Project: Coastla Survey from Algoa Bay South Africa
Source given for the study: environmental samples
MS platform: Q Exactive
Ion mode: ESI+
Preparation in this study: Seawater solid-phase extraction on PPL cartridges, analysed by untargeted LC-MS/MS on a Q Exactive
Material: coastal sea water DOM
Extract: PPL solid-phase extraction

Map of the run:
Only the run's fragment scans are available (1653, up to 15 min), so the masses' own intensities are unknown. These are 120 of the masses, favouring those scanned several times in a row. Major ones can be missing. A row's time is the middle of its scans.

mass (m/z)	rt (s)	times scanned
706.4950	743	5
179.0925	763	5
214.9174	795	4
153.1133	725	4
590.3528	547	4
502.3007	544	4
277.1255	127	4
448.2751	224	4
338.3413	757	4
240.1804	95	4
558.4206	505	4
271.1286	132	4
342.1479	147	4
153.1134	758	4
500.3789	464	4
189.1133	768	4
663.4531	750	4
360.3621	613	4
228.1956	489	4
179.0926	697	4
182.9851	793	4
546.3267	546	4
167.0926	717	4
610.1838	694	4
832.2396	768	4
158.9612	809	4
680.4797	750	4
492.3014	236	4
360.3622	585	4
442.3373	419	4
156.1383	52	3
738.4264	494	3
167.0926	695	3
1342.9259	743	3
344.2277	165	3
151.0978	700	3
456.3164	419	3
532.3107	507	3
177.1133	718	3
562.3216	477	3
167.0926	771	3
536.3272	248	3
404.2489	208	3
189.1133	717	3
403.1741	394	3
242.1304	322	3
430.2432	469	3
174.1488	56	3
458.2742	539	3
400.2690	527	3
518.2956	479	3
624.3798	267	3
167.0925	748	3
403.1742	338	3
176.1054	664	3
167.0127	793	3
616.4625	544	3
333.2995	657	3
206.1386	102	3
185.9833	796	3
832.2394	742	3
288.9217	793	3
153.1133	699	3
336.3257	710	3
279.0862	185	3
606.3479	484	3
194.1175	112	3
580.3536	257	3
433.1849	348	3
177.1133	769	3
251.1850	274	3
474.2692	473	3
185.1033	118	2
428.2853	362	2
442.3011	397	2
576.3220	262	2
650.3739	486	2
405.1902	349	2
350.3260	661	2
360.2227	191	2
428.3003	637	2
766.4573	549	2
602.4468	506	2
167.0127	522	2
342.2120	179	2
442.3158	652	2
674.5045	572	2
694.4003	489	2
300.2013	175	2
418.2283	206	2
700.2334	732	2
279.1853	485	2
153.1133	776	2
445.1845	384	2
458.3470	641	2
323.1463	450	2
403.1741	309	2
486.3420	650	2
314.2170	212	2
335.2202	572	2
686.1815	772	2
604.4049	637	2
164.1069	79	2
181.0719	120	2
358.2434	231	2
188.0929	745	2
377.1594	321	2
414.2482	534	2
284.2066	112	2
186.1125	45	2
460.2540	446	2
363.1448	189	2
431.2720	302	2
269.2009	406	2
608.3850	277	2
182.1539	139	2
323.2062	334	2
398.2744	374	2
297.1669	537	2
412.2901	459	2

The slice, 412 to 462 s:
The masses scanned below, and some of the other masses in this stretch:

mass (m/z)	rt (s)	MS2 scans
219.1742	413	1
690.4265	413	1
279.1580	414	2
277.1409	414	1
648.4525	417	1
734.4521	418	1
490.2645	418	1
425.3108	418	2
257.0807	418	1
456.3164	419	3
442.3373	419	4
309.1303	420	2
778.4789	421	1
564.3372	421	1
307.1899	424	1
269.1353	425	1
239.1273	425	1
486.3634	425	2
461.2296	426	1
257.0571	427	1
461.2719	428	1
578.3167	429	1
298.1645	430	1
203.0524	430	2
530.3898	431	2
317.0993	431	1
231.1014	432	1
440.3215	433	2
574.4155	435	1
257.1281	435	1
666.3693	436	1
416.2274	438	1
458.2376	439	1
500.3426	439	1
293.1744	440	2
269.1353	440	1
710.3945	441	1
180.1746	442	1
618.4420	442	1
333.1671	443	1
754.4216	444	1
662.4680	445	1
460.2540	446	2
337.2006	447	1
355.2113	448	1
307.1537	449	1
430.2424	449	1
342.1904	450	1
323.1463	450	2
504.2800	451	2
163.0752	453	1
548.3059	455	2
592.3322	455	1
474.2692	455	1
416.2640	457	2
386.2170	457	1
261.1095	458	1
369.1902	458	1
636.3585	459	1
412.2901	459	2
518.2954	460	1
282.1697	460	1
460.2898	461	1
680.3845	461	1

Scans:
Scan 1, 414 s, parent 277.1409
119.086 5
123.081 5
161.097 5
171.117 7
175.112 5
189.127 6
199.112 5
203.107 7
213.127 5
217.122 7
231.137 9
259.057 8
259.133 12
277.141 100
Neutral losses: CH2O2 to 231.137. Low-mass fragments fit 123.081 C8H11O+, 119.086 C9H11+.

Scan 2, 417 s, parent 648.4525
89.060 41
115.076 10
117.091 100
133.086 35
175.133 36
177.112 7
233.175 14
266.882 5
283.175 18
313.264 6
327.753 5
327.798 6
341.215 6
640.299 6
Low-mass fragments fit 133.086 C6H13O3+, 117.091 C6H13O2+, 115.076 C6H11O2+, 89.060 C4H9O2+.

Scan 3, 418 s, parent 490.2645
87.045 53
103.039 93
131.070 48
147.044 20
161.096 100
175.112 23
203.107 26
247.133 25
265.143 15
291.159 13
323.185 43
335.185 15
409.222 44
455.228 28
C23H40NO10+; most likely C23H36O10 as [M+NH4]+. No structure assigned. Confidence 0.79.
Peak formulas, by exact mass:
87.045 = C4H7O2+
103.039 = C4H7O3+
131.070 = C6H11O3+
147.044 = C9H7O2+
161.096 = C11H13O+
175.112 = C12H15O+
203.107 = C13H15O2+
247.133 = C15H19O3+
265.143 = C15H21O4+
323.185 = C18H27O5+
409.222 = C22H33O7+
455.228 = C23H35O9+ (H2O + NH3 lost)

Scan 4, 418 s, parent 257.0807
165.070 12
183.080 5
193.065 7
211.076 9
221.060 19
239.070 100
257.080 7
C15H13O4+; most likely C15H12O4 as [M+H]+. No structure assigned. Confidence 0.91.
Peak formulas, by exact mass:
165.070 = C13H9+ (C2H4O4 lost)
183.080 = C13H11O+ (C2H2O3 lost)
193.065 = C14H9O+ (CH2O2 + H2O lost)
211.076 = C14H11O2+ (CH2O2 lost)
221.060 = C15H9O2+ (2 H2O lost)
239.070 = C15H11O3+ (H2O lost)
257.080 = precursor

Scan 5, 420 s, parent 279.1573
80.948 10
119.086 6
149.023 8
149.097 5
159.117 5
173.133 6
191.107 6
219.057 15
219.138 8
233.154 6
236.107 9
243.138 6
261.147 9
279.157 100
Best ion formula, uncertain: C14H24NaO4+. This scan alone may not settle the call. Confidence 0.64.
Peak formulas, by exact mass:
119.086 = C9H11+
149.097 = C10H13O+
159.117 = C12H15+
173.133 = C13H17+
191.107 = C12H15O2+
219.138 = C14H19O2+
261.147 = C14H22NaO3+ (H2O lost)
279.157 = precursor

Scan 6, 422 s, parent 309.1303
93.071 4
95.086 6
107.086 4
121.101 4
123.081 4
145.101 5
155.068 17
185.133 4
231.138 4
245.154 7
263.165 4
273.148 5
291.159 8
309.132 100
Best ion formula, uncertain: C14H22NaO6+. Confidence 0.61.
Peak formulas, by exact mass:
93.071 = C7H9+
95.086 = C7H11+
107.086 = C8H11+
121.101 = C9H13+
123.081 = C8H11O+
145.101 = C11H13+
155.068 = C6H12NaO3+
309.132 = precursor

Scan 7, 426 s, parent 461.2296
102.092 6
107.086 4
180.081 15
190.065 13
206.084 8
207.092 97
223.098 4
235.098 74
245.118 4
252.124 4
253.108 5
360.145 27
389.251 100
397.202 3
C25H29N6O3+; most likely C25H28N6O3 as [M+H]+. No structure assigned. Confidence 0.94. Likely class: Benzene and substituted derivatives.
Peak formulas, by exact mass:
102.092 = C5H12NO+
180.081 = C13H10N+
190.065 = C14H8N+
207.092 = C14H11N2+
235.098 = C14H11N4+
252.124 = C14H14N5+
253.108 = C14H13N4O+
360.145 = C20H18N5O2+

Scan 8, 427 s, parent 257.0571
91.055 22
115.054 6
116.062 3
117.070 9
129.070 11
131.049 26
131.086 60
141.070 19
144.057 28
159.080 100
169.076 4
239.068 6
Best ion formula, uncertain: C11H14O5P+. Confidence 0.61.
Peak formulas, by exact mass:
91.055 = C7H7+
115.054 = C9H7+
117.070 = C9H9+
129.070 = C10H9+
131.049 = C9H7O+
131.086 = C10H11+
141.070 = C11H9+
144.057 = C10H8O+•
159.080 = C11H11O+ (H3PO4 lost)

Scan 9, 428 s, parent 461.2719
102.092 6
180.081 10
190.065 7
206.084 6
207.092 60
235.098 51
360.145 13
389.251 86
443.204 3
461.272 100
C21H42NaO9+; most likely C21H42O9 as [M+Na]+. No structure assigned. This ion alone may not settle the call. Confidence 0.80.
Peak formulas, by exact mass:
235.098 = C13H15O4+
389.251 = C18H38NaO7+ (C3H4O2 lost)
461.272 = precursor

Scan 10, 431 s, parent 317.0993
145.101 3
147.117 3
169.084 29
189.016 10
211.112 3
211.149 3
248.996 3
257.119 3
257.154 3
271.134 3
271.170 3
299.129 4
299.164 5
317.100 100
C15H18NaO6+; most likely C15H18O6 as [M+Na]+. No structure assigned. Confidence 0.78.
Peak formulas, by exact mass:
145.101 = C11H13+
147.117 = C11H15+
169.084 = C7H14NaO3+
189.016 = C8H6NaO4+
317.100 = precursor
Chance of each structure for C15H18O6 [M+Na]+:
2-(5-carboxyhexoxycarbonyl)benzoic acid, CC(CCCCOC(=O)c1ccccc1C(=O)O)C(=O)O: 0.09
2-(4-carboxy-2-ethylbutoxy)carbonylbenzoic acid, CCC(CCC(=O)O)COC(=O)c1ccccc1C(=O)O: 0.06
2-(1-carboxy-4-methylpentoxy)carbonylbenzoic acid, CC(C)CCC(OC(=O)c1ccccc1C(=O)O)C(=O)O: 0.06
not listed: 0.79

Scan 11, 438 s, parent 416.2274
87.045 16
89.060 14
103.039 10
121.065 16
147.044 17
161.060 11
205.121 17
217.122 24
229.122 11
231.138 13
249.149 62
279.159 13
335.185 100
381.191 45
Best ion formula, uncertain: C20H34NO8+. Confidence 0.84.
Peak formulas, by exact mass:
87.045 = C4H7O2+
89.060 = C4H9O2+
103.039 = C4H7O3+
121.065 = C8H9O+
147.044 = C9H7O2+
161.060 = C10H9O2+
217.122 = C14H17O2+
249.149 = C15H21O3+
279.159 = C16H23O4+
335.185 = C19H27O5+
381.191 = C20H29O7+ (H2O + NH3 lost)

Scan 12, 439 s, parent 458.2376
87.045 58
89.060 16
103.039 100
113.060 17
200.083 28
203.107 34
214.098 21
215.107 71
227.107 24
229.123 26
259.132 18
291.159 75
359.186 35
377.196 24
Best ion formula, uncertain: C22H36NO9+. This ion alone may not settle the call. Confidence 0.58.
Peak formulas, by exact mass:
87.045 = C4H7O2+
89.060 = C4H9O2+
103.039 = C4H7O3+
113.060 = C6H9O2+
200.083 = C13H12O2+•
203.107 = C13H15O2+
215.107 = C14H15O2+
227.107 = C15H15O2+
229.123 = C15H17O2+
291.159 = C17H23O4+
359.186 = C21H27O5+
377.196 = C21H29O6+

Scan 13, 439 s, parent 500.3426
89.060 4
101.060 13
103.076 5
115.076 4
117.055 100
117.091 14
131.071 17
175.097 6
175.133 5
C23H50NO10+; most likely C23H46O10 as [M+NH4]+. No structure assigned. Confidence 0.89.
Peak formulas, by exact mass:
89.060 = C4H9O2+
101.060 = C5H9O2+
103.076 = C5H11O2+
117.055 = C5H9O3+
117.091 = C6H13O2+
131.071 = C6H11O3+
175.097 = C8H15O4+
175.133 = C9H19O3+
Chance of each structure for C23H46O10 [M+NH4]+:
CC(O)COC(C)COC(C)COC(C)COC(C)COC(C)COC(C)COCC(=O)O (in silico): 0.12
CC(CO)OCC(C)OCC(C)OCC(C)OCC(C)OCC(C)OCC(C)OCC(=O)O (in silico): 0.04
CC(O)COC(C)COC(C)COC(C)COC(C)COC(C)COC(C)COC(=O)CO (in silico): 0.03
not listed: 0.81

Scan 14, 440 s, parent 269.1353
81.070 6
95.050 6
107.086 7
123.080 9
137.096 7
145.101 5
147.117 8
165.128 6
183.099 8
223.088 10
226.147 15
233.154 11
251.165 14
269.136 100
Low-mass fragments fit 107.086 C8H11+, 81.070 C6H9+.

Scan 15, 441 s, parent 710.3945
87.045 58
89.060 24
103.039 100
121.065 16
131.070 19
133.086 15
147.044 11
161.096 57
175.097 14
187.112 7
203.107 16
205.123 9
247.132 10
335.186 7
Ranked ion formulas (unconfirmed): C33H60NO15+ 0.66. The first would be C33H56O15 as [M+NH4]+. If C33H60NO15+: assigned product ions: 335.186 C19H27O5+, 205.123 C13H17O2+, 203.107 C13H15O2+, 187.112 C13H15O+, 175.097 C8H15O4+, 161.096 C11H13O+, 147.044 C9H7O2+, 133.086 C6H13O3+, 131.070 C6H11O3+, 121.065 C8H9O+, 103.039 C4H7O3+, 89.060 C4H9O2+, 87.045 C4H7O2+.

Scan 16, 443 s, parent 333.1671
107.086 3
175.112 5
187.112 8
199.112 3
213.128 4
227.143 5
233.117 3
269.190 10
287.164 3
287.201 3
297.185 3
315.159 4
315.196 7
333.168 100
Low-mass fragments fit 107.086 C8H11+.

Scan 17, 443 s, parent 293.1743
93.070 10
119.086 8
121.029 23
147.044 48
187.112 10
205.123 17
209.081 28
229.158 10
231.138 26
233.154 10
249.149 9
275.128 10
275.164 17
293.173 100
Neutral losses: H2O to 275.164, C2H4O2 to 233.154, CH2O2 + H2O to 229.158. Low-mass fragments fit 119.086 C9H11+, 93.070 C7H9+.

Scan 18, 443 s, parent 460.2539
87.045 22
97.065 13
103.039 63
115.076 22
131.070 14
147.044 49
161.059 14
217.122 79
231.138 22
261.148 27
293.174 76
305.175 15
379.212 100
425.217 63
C22H38NO9+; most likely C22H34O9 as [M+NH4]+. No structure assigned. Confidence 0.85. Likely class: Benzene and substituted derivatives.
Peak formulas, by exact mass:
87.045 = C4H7O2+
97.065 = C6H9O+
103.039 = C4H7O3+
115.076 = C6H11O2+
131.070 = C6H11O3+
147.044 = C9H7O2+
161.059 = C10H9O2+
217.122 = C14H17O2+
231.138 = C15H19O2+
293.174 = C17H25O4+
379.212 = C21H31O6+
425.217 = C22H33O8+ (H2O + NH3 lost)

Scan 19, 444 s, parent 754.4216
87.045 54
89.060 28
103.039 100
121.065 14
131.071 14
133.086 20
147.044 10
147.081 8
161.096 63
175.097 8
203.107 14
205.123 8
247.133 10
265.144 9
Ranked ion formulas (unconfirmed): C35H64NO16+ 0.69. The first would be C35H60O16 as [M+NH4]+. If C35H64NO16+: peaks explained: 265.144 C15H21O4+, 247.133 C15H19O3+, 205.123 C13H17O2+, 203.107 C13H15O2+, 175.097 C8H15O4+, 161.096 C11H13O+, 147.081 C10H11O+, 147.044 C9H7O2+, 133.086 C6H13O3+, 131.071 C6H11O3+, 121.065 C8H9O+, 103.039 C4H7O3+, 89.060 C4H9O2+, 87.045 C4H7O2+.

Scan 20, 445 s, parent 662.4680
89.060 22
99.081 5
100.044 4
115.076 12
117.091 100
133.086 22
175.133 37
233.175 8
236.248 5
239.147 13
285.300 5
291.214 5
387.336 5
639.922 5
C31H68NO13+; most likely C31H64O13 as [M+NH4]+. No structure assigned. Confidence 0.79.
Peak formulas, by exact mass:
89.060 = C4H9O2+
99.081 = C6H11O+
115.076 = C6H11O2+
117.091 = C6H13O2+
133.086 = C6H13O3+
175.133 = C9H19O3+
233.175 = C12H25O4+

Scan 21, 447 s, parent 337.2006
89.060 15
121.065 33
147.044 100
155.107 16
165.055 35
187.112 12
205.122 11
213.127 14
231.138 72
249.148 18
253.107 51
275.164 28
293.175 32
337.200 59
Best ion formula, uncertain: C19H29O5+. Confidence 0.82.
Peak formulas, by exact mass:
121.065 = C8H9O+
147.044 = C9H7O2+
155.107 = C9H15O2+
165.055 = C9H9O3+
187.112 = C13H15O+
205.122 = C13H17O2+
231.138 = C15H19O2+
249.148 = C15H21O3+ (C4H8O2 lost)
253.107 = C13H17O5+ (C6H12 lost)
275.164 = C17H23O3+ (C2H6O2 lost)
293.175 = C17H25O4+ (C2H4O lost)
337.200 = precursor

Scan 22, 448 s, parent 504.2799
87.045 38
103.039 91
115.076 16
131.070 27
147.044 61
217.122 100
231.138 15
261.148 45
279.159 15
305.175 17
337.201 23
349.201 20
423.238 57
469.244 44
C24H42NO10+; most likely C24H38O10 as [M+NH4]+. No structure assigned. Confidence 0.83.
Peak formulas, by exact mass:
87.045 = C4H7O2+
103.039 = C4H7O3+
115.076 = C6H11O2+
131.070 = C6H11O3+
147.044 = C9H7O2+
217.122 = C14H17O2+
231.138 = C15H19O2+
261.148 = C16H21O3+
279.159 = C16H23O4+
337.201 = C19H29O5+
423.238 = C23H35O7+
469.244 = C24H37O9+ (H2O + NH3 lost)

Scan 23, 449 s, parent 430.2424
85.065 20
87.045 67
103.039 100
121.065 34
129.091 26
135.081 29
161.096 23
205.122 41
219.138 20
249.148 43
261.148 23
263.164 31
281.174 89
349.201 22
Low-mass fragments fit 135.081 C9H11O+, 129.091 C7H13O2+, 121.065 C8H9O+, 103.039 C4H7O3+, 87.045 C4H7O2+.

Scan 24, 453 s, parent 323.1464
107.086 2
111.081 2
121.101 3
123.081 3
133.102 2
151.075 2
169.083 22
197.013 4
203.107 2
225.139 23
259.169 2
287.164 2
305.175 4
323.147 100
Best ion formula, uncertain: C15H24NaO6+.

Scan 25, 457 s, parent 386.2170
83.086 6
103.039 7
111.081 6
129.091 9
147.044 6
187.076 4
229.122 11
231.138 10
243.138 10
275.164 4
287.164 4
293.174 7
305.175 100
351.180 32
Best ion formula, uncertain: C19H32NO7+. Confidence 0.61.
Peak formulas, by exact mass:
83.086 = C6H11+
103.039 = C4H7O3+
111.081 = C7H11O+
129.091 = C7H13O2+
147.044 = C9H7O2+
187.076 = C12H11O2+
243.138 = C16H19O2+
293.174 = C17H25O4+ (C2H7NO3 lost)
305.175 = C18H25O4+
351.180 = C19H27O6+ (H2O + NH3 lost)

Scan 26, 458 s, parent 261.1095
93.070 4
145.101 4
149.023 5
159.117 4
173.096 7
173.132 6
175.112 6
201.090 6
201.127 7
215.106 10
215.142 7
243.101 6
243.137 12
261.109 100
C13H18NaO4+; most likely C13H18O4 as [M+Na]+. No structure assigned. This scan alone may not settle the call. Confidence 0.83.
Peak formulas, by exact mass:
93.070 = C7H9+
145.101 = C11H13+
149.023 = C8H5O3+
159.117 = C12H15+
173.096 = C12H13O+
175.112 = C12H15O+ (CH3NaO3 lost)
261.109 = precursor

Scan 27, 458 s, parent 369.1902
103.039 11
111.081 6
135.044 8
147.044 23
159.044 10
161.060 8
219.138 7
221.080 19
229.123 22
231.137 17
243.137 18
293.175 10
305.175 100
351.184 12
Best ion formula, uncertain: C19H29O7+. Confidence 0.67.
Peak formulas, by exact mass:
103.039 = C4H7O3+
111.081 = C7H11O+
135.044 = C8H7O2+
147.044 = C9H7O2+
159.044 = C10H7O2+
161.060 = C10H9O2+
219.138 = C14H19O2+
221.080 = C12H13O4+
293.175 = C17H25O4+ (C2H4O3 lost)
305.175 = C18H25O4+ (CH2O2 + H2O lost)

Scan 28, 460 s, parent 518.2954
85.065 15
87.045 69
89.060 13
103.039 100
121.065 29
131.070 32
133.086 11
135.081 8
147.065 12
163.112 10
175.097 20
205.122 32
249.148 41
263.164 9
Best ion formula, uncertain: C25H44NO10+. Confidence 0.77.
Peak formulas, by exact mass:
85.065 = C5H9O+
87.045 = C4H7O2+
89.060 = C4H9O2+
103.039 = C4H7O3+
121.065 = C8H9O+
131.070 = C6H11O3+
133.086 = C6H13O3+
135.081 = C9H11O+
147.065 = C6H11O4+
163.112 = C11H15O+
175.097 = C8H15O4+
205.122 = C13H17O2+
249.148 = C15H21O3+
263.164 = C16H23O3+

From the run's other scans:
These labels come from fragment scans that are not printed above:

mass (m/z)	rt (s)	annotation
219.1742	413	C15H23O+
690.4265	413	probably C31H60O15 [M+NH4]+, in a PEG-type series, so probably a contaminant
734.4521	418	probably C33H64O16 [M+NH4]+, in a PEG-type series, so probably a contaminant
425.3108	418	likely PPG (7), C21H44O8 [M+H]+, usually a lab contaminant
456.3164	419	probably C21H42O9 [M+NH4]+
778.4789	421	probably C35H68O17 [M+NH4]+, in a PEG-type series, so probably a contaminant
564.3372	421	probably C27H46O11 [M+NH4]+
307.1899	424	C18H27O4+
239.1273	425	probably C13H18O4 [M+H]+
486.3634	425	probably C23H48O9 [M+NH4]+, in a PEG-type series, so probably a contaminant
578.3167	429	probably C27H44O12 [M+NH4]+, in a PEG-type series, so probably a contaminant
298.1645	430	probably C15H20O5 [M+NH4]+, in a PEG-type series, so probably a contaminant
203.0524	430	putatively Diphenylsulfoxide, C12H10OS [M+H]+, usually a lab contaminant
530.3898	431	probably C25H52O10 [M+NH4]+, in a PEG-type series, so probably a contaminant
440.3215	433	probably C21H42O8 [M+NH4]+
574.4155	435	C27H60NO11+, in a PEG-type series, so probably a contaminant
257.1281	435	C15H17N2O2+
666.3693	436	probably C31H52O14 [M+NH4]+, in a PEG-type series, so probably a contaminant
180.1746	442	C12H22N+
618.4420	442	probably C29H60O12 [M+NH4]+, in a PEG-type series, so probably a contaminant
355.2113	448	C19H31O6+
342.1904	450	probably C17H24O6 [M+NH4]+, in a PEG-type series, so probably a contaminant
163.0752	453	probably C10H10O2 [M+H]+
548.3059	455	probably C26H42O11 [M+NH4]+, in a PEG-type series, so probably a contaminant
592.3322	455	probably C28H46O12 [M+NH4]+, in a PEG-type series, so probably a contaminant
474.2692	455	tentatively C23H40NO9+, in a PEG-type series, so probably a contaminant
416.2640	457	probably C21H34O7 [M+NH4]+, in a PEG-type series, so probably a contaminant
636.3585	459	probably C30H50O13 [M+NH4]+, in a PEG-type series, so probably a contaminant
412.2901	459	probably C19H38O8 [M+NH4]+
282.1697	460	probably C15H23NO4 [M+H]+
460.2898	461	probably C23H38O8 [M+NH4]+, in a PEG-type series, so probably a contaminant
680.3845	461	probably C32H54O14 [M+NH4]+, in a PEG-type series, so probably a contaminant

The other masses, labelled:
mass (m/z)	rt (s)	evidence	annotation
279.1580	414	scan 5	tentatively C14H24NaO4+
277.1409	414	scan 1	unlabelled
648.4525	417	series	likely a PEG-type polymer or detergent, in a series 44.026 Da apart in neutral mass
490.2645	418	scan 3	probably C23H36O10 [M+NH4]+, in a PEG-type series, so probably a contaminant
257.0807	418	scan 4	probably C15H12O4 [M+H]+
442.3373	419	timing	probably [M+NH4]+ of the molecule that gives 425.3108 (likely PPG (7)), usually a lab contaminant
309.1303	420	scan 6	tentatively C14H22NaO6+
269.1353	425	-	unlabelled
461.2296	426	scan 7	probably C25H28N6O3 [M+H]+
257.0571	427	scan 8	tentatively C11H14O5P+
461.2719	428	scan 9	probably C21H42O9 [M+Na]+
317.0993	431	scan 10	probably C15H18O6 [M+Na]+
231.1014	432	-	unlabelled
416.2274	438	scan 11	tentatively C20H34NO8+, in a PEG-type series, so probably a contaminant
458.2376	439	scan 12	tentatively C22H36NO9+
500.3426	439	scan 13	probably C23H46O10 [M+NH4]+
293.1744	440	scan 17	unlabelled
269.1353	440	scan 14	unlabelled
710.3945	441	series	likely a PEG-type polymer or detergent, in a series 44.026 Da apart in neutral mass
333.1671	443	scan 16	unlabelled
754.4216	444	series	likely a PEG-type polymer or detergent, in a series 44.026 Da apart in neutral mass
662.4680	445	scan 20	probably C31H64O13 [M+NH4]+, in a PEG-type series, so probably a contaminant
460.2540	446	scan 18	probably C22H34O9 [M+NH4]+, in a PEG-type series, so probably a contaminant
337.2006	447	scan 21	tentatively C19H29O5+
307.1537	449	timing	probably [M+H-H2O]+ of the molecule that gives 342.1904 (C17H24O6), in a PEG-type series, so probably a contaminant
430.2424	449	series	likely a PEG-type polymer or detergent, in a series 44.026 Da apart in neutral mass
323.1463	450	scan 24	tentatively C15H24NaO6+
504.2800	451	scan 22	probably C24H38O10 [M+NH4]+, in a PEG-type series, so probably a contaminant
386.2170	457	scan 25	tentatively C19H32NO7+, in a PEG-type series, so probably a contaminant
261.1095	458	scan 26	probably C13H18O4 [M+Na]+
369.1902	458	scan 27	tentatively C19H29O7+
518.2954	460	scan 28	tentatively C25H44NO10+, in a PEG-type series, so probably a contaminant

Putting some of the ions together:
- At 418 s, 2 masses probably come from one molecule, likely PPG (7) (C21H44O8), usually a lab contaminant: 425.3108 [M+H]+ and 442.3373 [M+NH4]+.
- At 450 s, 2 masses probably come from one molecule, C17H24O6, in a PEG-type series, so probably a contaminant: 342.1904 [M+NH4]+ and 307.1537 [M+H-H2O]+.